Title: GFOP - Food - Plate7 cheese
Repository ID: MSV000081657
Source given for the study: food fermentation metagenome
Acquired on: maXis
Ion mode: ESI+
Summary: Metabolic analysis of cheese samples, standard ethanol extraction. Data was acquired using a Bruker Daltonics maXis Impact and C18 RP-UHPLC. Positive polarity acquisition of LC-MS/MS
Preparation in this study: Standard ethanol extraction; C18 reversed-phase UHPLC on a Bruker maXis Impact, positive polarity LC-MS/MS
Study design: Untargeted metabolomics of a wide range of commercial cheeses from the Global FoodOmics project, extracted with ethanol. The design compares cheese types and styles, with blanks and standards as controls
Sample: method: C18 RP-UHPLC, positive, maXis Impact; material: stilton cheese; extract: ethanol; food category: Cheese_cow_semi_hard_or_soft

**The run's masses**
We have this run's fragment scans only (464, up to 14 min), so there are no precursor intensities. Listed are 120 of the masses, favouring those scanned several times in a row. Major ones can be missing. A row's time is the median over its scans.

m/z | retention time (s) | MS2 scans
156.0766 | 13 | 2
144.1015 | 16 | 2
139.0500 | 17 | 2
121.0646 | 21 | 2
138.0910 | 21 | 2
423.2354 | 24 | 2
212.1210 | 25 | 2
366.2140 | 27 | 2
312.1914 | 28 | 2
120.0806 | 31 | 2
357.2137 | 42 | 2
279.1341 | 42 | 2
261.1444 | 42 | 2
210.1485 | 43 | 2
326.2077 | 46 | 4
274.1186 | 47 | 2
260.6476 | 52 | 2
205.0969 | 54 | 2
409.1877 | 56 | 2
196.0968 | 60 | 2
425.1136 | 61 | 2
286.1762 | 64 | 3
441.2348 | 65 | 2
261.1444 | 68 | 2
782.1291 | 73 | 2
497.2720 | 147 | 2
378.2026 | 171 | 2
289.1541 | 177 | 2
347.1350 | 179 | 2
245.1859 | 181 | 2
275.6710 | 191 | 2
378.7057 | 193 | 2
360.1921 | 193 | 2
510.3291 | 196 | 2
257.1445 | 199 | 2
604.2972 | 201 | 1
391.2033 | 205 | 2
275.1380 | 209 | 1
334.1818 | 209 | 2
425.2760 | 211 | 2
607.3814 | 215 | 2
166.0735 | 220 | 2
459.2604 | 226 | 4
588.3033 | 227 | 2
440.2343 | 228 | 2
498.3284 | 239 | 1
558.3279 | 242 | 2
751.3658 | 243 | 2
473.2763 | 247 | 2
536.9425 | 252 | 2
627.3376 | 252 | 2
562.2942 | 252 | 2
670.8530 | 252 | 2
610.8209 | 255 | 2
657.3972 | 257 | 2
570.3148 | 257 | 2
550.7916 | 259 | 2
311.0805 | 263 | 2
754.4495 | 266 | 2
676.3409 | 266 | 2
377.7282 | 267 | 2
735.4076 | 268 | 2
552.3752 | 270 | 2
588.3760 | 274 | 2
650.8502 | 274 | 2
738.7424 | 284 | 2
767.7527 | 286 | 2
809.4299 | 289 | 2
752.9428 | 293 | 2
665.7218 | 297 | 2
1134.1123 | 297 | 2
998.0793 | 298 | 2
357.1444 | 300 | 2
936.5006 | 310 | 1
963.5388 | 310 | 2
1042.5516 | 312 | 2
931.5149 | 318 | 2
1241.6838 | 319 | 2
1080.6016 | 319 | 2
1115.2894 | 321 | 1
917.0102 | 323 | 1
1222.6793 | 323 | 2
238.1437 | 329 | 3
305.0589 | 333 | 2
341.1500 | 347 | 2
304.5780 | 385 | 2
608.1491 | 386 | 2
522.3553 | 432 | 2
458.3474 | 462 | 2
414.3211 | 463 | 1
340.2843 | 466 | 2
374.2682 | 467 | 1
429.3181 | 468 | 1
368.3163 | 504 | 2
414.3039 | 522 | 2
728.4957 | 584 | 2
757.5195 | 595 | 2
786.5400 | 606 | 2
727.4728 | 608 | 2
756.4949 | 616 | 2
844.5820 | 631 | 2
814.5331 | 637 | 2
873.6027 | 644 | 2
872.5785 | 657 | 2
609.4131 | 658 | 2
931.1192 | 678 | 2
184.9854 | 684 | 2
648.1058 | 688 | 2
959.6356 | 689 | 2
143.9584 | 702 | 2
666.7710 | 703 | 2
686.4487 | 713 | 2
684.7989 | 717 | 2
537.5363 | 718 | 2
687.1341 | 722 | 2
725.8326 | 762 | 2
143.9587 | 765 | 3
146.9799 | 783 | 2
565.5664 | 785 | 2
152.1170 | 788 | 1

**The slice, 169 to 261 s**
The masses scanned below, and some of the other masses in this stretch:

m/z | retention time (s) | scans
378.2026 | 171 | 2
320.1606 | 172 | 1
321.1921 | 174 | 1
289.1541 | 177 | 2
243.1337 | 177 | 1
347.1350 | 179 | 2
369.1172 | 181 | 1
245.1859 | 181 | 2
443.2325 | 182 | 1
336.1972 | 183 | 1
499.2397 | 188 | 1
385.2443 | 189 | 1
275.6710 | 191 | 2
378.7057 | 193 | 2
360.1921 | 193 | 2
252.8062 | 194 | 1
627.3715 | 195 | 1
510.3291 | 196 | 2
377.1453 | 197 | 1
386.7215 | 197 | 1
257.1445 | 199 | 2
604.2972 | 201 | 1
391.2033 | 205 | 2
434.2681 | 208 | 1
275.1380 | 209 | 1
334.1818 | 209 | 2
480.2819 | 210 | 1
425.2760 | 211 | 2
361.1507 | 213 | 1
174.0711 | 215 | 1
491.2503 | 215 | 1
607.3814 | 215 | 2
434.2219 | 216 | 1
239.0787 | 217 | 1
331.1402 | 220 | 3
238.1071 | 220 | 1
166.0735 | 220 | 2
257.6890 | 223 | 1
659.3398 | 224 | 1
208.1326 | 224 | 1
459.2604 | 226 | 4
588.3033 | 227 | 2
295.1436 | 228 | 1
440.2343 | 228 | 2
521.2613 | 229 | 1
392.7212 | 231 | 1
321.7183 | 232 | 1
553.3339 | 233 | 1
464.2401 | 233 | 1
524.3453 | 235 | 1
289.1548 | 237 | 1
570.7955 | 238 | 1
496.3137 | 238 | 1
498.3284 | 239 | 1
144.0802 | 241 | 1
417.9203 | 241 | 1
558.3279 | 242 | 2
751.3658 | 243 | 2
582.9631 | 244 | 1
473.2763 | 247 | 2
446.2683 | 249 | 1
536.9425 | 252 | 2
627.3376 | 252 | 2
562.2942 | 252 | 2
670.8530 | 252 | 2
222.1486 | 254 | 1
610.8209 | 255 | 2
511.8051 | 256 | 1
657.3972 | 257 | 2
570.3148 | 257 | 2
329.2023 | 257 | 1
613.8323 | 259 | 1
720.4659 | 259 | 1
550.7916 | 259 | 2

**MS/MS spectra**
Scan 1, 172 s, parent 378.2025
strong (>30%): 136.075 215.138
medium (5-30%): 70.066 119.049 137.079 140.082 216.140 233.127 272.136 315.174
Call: The ion is C19H28N3O5+.

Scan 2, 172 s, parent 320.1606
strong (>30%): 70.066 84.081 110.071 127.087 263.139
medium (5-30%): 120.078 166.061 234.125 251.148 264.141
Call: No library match. Formula candidates: C16H22N3O4+, score 0.35. Small ions: 127.087 C6H11N2O+, 110.071 C5H8N3+, 84.081 C5H10N+.

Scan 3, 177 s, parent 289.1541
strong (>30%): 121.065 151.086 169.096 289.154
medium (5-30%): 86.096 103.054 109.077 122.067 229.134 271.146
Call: Level 4: C16H20N2O3 | [M+H]+.
Peaks: 289.154: C16H21N2O3+ (precursor) | 229.134: C14H17N2O+ (loss of C2H4O2) | 169.096: C8H13N2O2+ (loss of C8H8O) | 151.086: C8H11N2O+ (loss of C8H10O2) | 121.065: C8H9O+ (loss of C8H12N2O2) | 109.077: C6H9N2+ (loss of C10H12O3) | 103.054: C8H7+ (loss of C8H14N2O3) | 86.096: C5H12N+

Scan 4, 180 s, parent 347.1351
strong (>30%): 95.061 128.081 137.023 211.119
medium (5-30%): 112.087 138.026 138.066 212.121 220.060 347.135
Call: Likely formula C16H18N4O5 ([M+H]+, ion C16H19N4O5+). Estimated probability 0.91. Class: Carboxylic acids and derivatives.
Peaks: 347.135: C16H19N4O5+ (precursor) | 220.060: C11H10NO4+ (loss of C5H9N3O) | 211.119: C9H15N4O2+ (loss of C7H4O3) | 138.066: C6H8N3O+ | 137.023: C7H5O3+ | 128.081: C5H10N3O+ | 112.087: C5H10N3+ | 95.061: C5H7N2+

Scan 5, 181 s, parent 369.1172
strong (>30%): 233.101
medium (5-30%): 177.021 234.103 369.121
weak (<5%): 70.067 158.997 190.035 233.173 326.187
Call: Appears at about the same time as scan 4, and together they fit one molecule, C16H18N4O5, as [M+H]+ there and [M+Na]+ here. So this ion is probably C16H18N4NaO5+.
Possible structures for C16H18N4O5 [M+Na]+ (probability): OPV, CC1ON(CCc2cnc[nH]2)C(=O)C1NC(=O)c1cccc(O)c1O 42% | other 58%
Peaks: 233.101: C9H14N4NaO2+ (loss of C7H4O3)

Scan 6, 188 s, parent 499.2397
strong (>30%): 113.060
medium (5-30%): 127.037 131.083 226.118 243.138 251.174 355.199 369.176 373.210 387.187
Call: Likely formula C22H34N4O9 ([M+H]+, ion C22H35N4O9+). Estimated probability 0.83.
Peaks: 387.187: C16H27N4O7+ (loss of C6H8O2) | 369.176: C16H25N4O6+ (loss of C6H10O3) | 243.138: C16H19O2+ | 226.118: C10H16N3O3+ | 127.037: C4H5N3O2+• | 113.060: C6H9O2+

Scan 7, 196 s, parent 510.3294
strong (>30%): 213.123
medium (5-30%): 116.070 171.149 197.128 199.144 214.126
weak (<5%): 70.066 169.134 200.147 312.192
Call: Likely formula C25H43N5O6 ([M+H]+, ion C25H44N5O6+). Estimated probability 0.97. Class: Polypeptides.
Possible structures for C25H43N5O6 [M+H]+ (probability): CC(C)C(N)C(=O)NC(C(=O)NC(C(=O)N1CCCC1C(=O)N1CCCC1C(=O)O)C(C)C)C(C)C 49% | CC(C)C(N)C(=O)NC(C(=O)N1CCCC1C(=O)NC(C(=O)N1CCCC1C(=O)O)C(C)C)C(C)C 3% | other 48%
Peaks: 213.123: C10H17N2O3+ | 199.144: C10H19N2O2+ | 197.128: C10H17N2O2+ | 171.149: C9H19N2O+ | 116.070: C5H10NO2+

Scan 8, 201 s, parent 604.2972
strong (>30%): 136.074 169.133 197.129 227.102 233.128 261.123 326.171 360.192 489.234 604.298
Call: [M+H]+ of C29H41N5O9; probably beta-casochemotide-1, CC(C)C(NC(=O)C1CCCN1C(=O)C(N)Cc1ccc(O)cc1)C(=O)NC(CCC(=O)O)C(=O)N1CCCC1C(=O)O or a near isomer. Estimated probability 0.74. Class: Polypeptides.
Peaks: 604.298: C29H42N5O9+ (precursor) | 489.234: C24H33N4O7+ (loss of C5H9NO2) | 360.192: C19H26N3O4+ | 326.171: C15H24N3O5+ | 261.123: C14H17N2O3+ | 233.128: C13H17N2O2+ | 227.102: C10H15N2O4+ | 197.129: C10H17N2O2+ | 169.133: C9H17N2O+ | 136.074: C6H8N4+•

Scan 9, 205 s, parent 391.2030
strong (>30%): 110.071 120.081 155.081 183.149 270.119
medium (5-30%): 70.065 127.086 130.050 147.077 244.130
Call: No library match. No formula scored well. Small ions: 155.081 C7H11N2O2+, 147.077 C5H11N2O3+, 130.050 C5H8NO3+, 127.086 C6H11N2O+, 120.081 C8H10N+, 110.071 C5H8N3+, 70.065 C4H8N+.

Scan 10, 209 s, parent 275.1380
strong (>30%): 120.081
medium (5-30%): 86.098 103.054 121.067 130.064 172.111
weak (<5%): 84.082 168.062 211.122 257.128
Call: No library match. Formula candidates: C15H19N2O3+, score 0.69. Top candidate: [M+H]+ of C15H18N2O3. Under C15H19N2O3+: peaks explained: 257.128 C15H17N2O2+, 172.111 C12H14N+, 120.081 C8H10N+, 103.054 C8H7+.

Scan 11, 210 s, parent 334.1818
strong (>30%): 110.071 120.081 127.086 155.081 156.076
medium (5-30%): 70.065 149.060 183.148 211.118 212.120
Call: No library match. No formula scored well. Small ions: 120.081 C8H10N+, 110.071 C5H8N3+, 70.065 C4H8N+.

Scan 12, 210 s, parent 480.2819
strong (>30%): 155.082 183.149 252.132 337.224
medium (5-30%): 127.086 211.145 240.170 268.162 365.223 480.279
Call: Tentatively CCC(C)C(NC(=O)C1CCCN1C(=O)CNC(=O)C1CCCN1)C(=O)N1CCCC1C(=O)O or a related isomer (C23H37N5O6, [M+H]+). Estimated probability 0.56.
Peaks: 480.279: C23H38N5O6+ (precursor) | 337.224: C17H29N4O3+ (loss of C6H9NO3) | 268.162: C8H22N5O5+ | 240.170: C12H22N3O2+ | 183.149: C10H19N2O+ | 155.082: C7H11N2O2+ | 127.086: C6H11N2O+

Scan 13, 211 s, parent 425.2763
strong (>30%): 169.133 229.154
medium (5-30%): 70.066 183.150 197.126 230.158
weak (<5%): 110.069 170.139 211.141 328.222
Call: Likely formula C21H36N4O5 ([M+H]+, ion C21H37N4O5+). Estimated probability 0.95. Class: Polypeptides.
Possible structures for C21H36N4O5 [M+H]+ (probability): CCC(C)C(NC(=O)C1CCCN1C(=O)C(NC(=O)C1CCCN1)C(C)C)C(=O)O (in silico) 8% | CC(C)CC(NC(=O)C1CCCN1C(=O)C(NC(=O)C1CCCN1)C(C)C)C(=O)O (in silico) 4% | other 88%
Peaks: 229.154: C11H21N2O3+ (loss of C10H16N2O2) | 183.150: C10H19N2O+ | 169.133: C9H17N2O+ | 70.066: C4H8N+

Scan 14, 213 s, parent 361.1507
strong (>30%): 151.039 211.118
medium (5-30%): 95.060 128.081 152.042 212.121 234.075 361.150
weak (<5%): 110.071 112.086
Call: Likely formula C17H20N4O5 ([M+H]+, ion C17H21N4O5+). Estimated probability 0.83.
Peaks: 361.150: C17H21N4O5+ (precursor) | 234.075: C12H12NO4+ (loss of C5H9N3O) | 211.118: C9H15N4O2+ (loss of C8H6O3) | 151.039: C8H7O3+ | 128.081: C5H10N3O+ | 112.086: C5H10N3+ | 95.060: C5H7N2+

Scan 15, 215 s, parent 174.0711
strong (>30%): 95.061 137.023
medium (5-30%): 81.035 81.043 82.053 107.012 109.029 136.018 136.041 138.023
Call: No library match. No formula scored well. Small ions: 95.061 C5H7N2+.

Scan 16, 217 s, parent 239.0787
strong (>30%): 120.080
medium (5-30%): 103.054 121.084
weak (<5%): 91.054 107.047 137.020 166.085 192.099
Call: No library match. No formula scored well. Small ions: 120.080 C8H10N+, 103.054 C8H7+.

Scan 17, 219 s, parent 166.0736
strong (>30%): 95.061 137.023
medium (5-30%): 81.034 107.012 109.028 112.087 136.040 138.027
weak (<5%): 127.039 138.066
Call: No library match. No formula scored well. Small ions: 109.028 C6H5O2+, 95.061 C5H7N2+.

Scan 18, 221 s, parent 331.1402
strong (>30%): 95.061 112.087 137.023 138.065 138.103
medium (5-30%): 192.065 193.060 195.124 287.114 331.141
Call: Likely formula C16H18N4O4 ([M+H]+, ion C16H19N4O4+). Estimated probability 0.92.
Possible structures for C16H18N4O4 [M+H]+ (probability): CC1OC(c2cccc(O)c2O)=NC1C(=O)NCCc1cnc[nH]1 15% | other 85%
Peaks: 331.141: C16H19N4O4+ (precursor) | 287.114: C14H15N4O3+ (loss of C2H4O) | 195.124: C9H15N4O+ (loss of C7H4O3) | 193.060: C9H9N2O3+ (loss of C7H10N2O) | 192.065: C10H10NO3+ (loss of C6H9N3O) | 138.103: C7H12N3+ (loss of C9H7NO4) | 138.065: C6H8N3O+ (loss of C10H11NO3) | 137.023: C7H5O3+ (loss of C9H14N4O) | 112.087: C5H10N3+ | 95.061: C5H7N2+

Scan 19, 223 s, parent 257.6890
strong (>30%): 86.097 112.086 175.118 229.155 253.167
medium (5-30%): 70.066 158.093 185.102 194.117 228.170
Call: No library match. No formula scored well.

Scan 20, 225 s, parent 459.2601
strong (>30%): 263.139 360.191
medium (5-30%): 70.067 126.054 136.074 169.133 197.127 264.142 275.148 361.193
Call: Likely formula C24H34N4O5 ([M+H]+, ion C24H35N4O5+). Estimated probability 0.97. Class: Polypeptides.
Possible structures for C24H34N4O5 [M+H]+ (probability): CC(C)C(N)C(=O)N1CCCC1C(=O)N1CCCC1C(=O)NC(Cc1ccccc1)C(=O)O (in silico) 22% | other 78%
Peaks: 360.191: C19H26N3O4+ (loss of C5H9NO) | 263.139: C14H19N2O3+ (loss of C10H16N2O2) | 169.133: C9H17N2O+ | 136.074: C6H8N4+• | 126.054: C4H6N4O+•

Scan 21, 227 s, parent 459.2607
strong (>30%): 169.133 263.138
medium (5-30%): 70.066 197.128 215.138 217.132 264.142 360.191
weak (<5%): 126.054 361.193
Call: Likely formula C24H34N4O5 ([M+H]+, ion C24H35N4O5+). Estimated probability 0.97. Class: Polypeptides.
Possible structures for C24H34N4O5 [M+H]+ (probability): CC(C)C(N)C(=O)N1CCCC1C(=O)N1CCCC1C(=O)NC(Cc1ccccc1)C(=O)O (in silico) 22% | other 78%
Peaks: 360.191: C19H26N3O4+ (loss of C5H9NO) | 263.138: C14H19N2O3+ (loss of C10H16N2O2) | 217.132: C13H17N2O+ | 215.138: C10H19N2O3+ | 197.128: C10H17N2O2+ | 169.133: C9H17N2O+ | 126.054: C6H8NO2+

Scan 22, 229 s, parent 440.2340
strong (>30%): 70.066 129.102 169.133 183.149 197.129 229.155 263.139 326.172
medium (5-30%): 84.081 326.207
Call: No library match. No formula scored well. Small ions: 169.133 C9H17N2O+, 84.081 C5H10N+.

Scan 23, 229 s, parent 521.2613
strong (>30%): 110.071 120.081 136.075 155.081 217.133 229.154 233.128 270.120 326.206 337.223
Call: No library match. No formula scored well. Small ions: 136.075 C8H10NO+, 120.081 C8H10N+, 110.071 C5H8N3+.

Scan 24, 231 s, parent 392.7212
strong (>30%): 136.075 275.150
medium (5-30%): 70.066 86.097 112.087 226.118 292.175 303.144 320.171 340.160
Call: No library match. No formula scored well. Small ions: 112.087 C5H10N3+, 86.097 C5H12N+.

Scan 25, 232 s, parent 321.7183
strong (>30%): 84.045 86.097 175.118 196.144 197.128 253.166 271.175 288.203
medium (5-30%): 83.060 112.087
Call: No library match. No formula scored well. Small ions: 112.087 C5H10N3+, 86.097 C5H12N+, 83.060 C4H7N2+.

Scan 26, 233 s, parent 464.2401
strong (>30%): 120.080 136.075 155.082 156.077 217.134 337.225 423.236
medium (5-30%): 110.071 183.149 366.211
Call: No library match. No formula scored well. Small ions: 155.082 C7H11N2O2+, 136.075 C8H10NO+, 110.071 C5H8N3+.

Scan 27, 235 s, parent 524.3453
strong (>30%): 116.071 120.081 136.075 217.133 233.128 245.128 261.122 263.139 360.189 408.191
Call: Ion formula probably C26H46N5O6+. Estimated probability 0.69.
Peaks: 263.139: C14H19N2O3+ | 261.122: C14H17N2O3+ | 245.128: C14H17N2O2+ | 233.128: C13H17N2O2+ | 217.133: C13H17N2O+ | 136.075: C8H10NO+ | 120.081: C8H10N+ | 116.071: C5H10NO2+

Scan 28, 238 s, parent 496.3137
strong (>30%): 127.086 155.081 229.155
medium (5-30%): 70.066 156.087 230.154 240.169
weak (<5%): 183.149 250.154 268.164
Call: Ion formula probably C24H42N5O6+. Estimated probability 0.75. Class: Polypeptides.
Peaks: 230.154: C15H20NO+ | 229.155: C11H21N2O3+ | 156.087: C5H10N5O+ | 155.081: C7H11N2O2+ | 127.086: C6H11N2O+ | 70.066: C4H8N+

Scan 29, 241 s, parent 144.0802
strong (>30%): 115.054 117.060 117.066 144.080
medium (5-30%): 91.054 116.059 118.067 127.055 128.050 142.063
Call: The ion is C10H10N+. May be an in-source fragment.

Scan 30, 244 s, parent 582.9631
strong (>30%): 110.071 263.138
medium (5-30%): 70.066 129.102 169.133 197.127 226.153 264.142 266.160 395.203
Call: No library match. No formula scored well. Small ions: 169.133 C9H17N2O+, 129.102 C6H13N2O+, 110.071 C5H8N3+, 70.066 C4H8N+.

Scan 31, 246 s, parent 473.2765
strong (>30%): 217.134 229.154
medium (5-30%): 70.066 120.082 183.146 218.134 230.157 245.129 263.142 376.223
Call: Likely formula C25H36N4O5 ([M+H]+, ion C25H37N4O5+). Estimated probability 0.98.
Possible structures for C25H36N4O5 [M+H]+ (probability): CCC(C)C(NC(=O)C1CCCN1C(=O)C(Cc1ccccc1)NC(=O)C1CCCN1)C(=O)O (in silico) 19% | CC(C)CC(NC(=O)C1CCCN1C(=O)C(Cc1ccccc1)NC(=O)C1CCCN1)C(=O)O (in silico) 3% | other 78%
Peaks: 376.223: C20H30N3O4+ (loss of C5H7NO) | 245.129: C14H17N2O2+ | 229.154: C11H21N2O3+ | 217.134: C13H17N2O+

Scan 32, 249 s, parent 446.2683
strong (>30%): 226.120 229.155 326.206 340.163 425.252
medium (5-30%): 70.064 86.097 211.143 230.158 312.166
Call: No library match. No formula scored well. Small ions: 86.097 C5H12N+, 70.064 C4H8N+.

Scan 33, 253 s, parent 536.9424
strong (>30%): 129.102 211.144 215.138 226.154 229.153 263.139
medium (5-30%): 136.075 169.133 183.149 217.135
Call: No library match. No formula scored well. Small ions: 169.133 C9H17N2O+.

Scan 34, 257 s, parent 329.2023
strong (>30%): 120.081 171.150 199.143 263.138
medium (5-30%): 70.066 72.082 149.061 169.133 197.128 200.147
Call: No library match. No formula scored well. Small ions: 171.150 C9H19N2O+, 120.081 C8H10N+.

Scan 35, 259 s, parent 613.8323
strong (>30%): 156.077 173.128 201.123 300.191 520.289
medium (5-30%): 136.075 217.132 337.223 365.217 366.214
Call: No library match. No formula scored well. Small ions: 156.077 C6H10N3O2+, 136.075 C8H10NO+.

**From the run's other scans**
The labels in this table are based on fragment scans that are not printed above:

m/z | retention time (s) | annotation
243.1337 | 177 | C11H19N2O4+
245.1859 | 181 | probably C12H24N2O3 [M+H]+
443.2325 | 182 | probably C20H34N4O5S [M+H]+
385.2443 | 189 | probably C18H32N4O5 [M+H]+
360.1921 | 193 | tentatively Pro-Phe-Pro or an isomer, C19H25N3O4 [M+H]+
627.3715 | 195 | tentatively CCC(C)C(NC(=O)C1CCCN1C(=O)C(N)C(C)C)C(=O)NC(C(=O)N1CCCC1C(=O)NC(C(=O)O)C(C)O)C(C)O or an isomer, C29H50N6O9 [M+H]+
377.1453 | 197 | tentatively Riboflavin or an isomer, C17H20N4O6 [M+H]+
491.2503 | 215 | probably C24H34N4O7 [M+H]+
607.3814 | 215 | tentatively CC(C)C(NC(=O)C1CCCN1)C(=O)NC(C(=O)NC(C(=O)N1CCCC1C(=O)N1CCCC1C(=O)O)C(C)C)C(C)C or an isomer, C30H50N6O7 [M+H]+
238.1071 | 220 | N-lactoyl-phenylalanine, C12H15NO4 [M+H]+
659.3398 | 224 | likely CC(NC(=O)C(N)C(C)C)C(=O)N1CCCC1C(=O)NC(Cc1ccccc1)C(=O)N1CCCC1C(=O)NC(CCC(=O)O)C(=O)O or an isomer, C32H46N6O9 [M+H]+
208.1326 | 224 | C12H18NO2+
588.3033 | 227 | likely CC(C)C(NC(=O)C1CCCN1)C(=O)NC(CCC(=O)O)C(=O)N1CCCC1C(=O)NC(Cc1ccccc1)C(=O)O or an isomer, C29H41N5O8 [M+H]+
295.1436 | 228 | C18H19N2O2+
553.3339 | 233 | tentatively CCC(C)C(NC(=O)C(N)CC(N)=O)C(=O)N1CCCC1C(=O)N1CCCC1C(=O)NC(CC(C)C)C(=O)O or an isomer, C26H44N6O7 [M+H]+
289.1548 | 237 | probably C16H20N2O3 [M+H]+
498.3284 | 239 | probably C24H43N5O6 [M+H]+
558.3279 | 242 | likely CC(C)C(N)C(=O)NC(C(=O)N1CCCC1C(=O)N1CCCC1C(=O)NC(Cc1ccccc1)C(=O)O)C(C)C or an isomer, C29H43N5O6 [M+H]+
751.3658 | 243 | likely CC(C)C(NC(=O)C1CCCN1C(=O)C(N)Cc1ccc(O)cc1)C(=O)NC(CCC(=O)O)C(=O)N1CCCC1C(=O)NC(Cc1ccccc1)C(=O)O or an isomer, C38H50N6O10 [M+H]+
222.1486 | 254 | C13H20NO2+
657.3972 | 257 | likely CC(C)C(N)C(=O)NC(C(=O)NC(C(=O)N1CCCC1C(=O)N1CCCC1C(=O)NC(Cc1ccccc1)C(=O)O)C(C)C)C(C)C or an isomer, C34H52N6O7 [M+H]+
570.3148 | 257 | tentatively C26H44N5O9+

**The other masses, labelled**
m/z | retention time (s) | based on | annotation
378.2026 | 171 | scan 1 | probably C19H28N3O5+
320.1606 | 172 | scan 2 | unlabelled
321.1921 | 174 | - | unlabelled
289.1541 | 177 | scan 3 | probably C16H20N2O3 [M+H]+
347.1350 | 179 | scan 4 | probably C16H18N4O5 [M+H]+
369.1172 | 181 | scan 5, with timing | probably [M+Na]+ of the molecule that gives 347.1350 (C16H18N4O5)
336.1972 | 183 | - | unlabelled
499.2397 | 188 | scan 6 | probably C22H34N4O9 [M+H]+
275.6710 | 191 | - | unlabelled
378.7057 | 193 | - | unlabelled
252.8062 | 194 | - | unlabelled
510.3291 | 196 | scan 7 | probably C25H43N5O6 [M+H]+
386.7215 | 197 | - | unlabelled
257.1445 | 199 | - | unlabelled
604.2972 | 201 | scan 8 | likely beta-casochemotide-1 or an isomer, C29H41N5O9 [M+H]+
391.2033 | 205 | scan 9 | unlabelled
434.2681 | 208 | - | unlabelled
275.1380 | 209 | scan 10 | unlabelled
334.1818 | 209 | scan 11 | unlabelled
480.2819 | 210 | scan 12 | tentatively CCC(C)C(NC(=O)C1CCCN1C(=O)CNC(=O)C1CCCN1)C(=O)N1CCCC1C(=O)O or an isomer, C23H37N5O6 [M+H]+
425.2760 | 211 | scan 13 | probably C21H36N4O5 [M+H]+
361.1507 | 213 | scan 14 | probably C17H20N4O5 [M+H]+
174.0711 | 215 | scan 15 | unlabelled
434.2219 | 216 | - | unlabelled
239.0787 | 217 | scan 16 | unlabelled
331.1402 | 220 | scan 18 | probably C16H18N4O4 [M+H]+
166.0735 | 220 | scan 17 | unlabelled
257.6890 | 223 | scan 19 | unlabelled
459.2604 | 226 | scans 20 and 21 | probably C24H34N4O5 [M+H]+
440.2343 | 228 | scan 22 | unlabelled
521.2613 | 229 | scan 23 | unlabelled
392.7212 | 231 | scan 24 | unlabelled
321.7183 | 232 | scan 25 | unlabelled
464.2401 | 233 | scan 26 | unlabelled
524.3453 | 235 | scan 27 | tentatively C26H46N5O6+
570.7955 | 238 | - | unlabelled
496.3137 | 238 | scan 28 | tentatively C24H42N5O6+
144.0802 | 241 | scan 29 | probably C10H10N+
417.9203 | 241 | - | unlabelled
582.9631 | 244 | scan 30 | unlabelled
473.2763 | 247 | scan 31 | probably C25H36N4O5 [M+H]+
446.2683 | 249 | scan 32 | unlabelled
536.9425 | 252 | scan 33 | unlabelled
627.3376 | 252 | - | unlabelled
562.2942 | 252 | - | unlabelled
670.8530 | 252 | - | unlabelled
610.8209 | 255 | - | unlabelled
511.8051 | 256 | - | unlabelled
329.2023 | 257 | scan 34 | unlabelled
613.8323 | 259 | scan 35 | unlabelled
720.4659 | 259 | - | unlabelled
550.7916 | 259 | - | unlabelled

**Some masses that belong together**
- At 179 s, 2 masses probably come from one molecule, C16H18N4O5: 347.1350 [M+H]+ and 369.1172 [M+Na]+.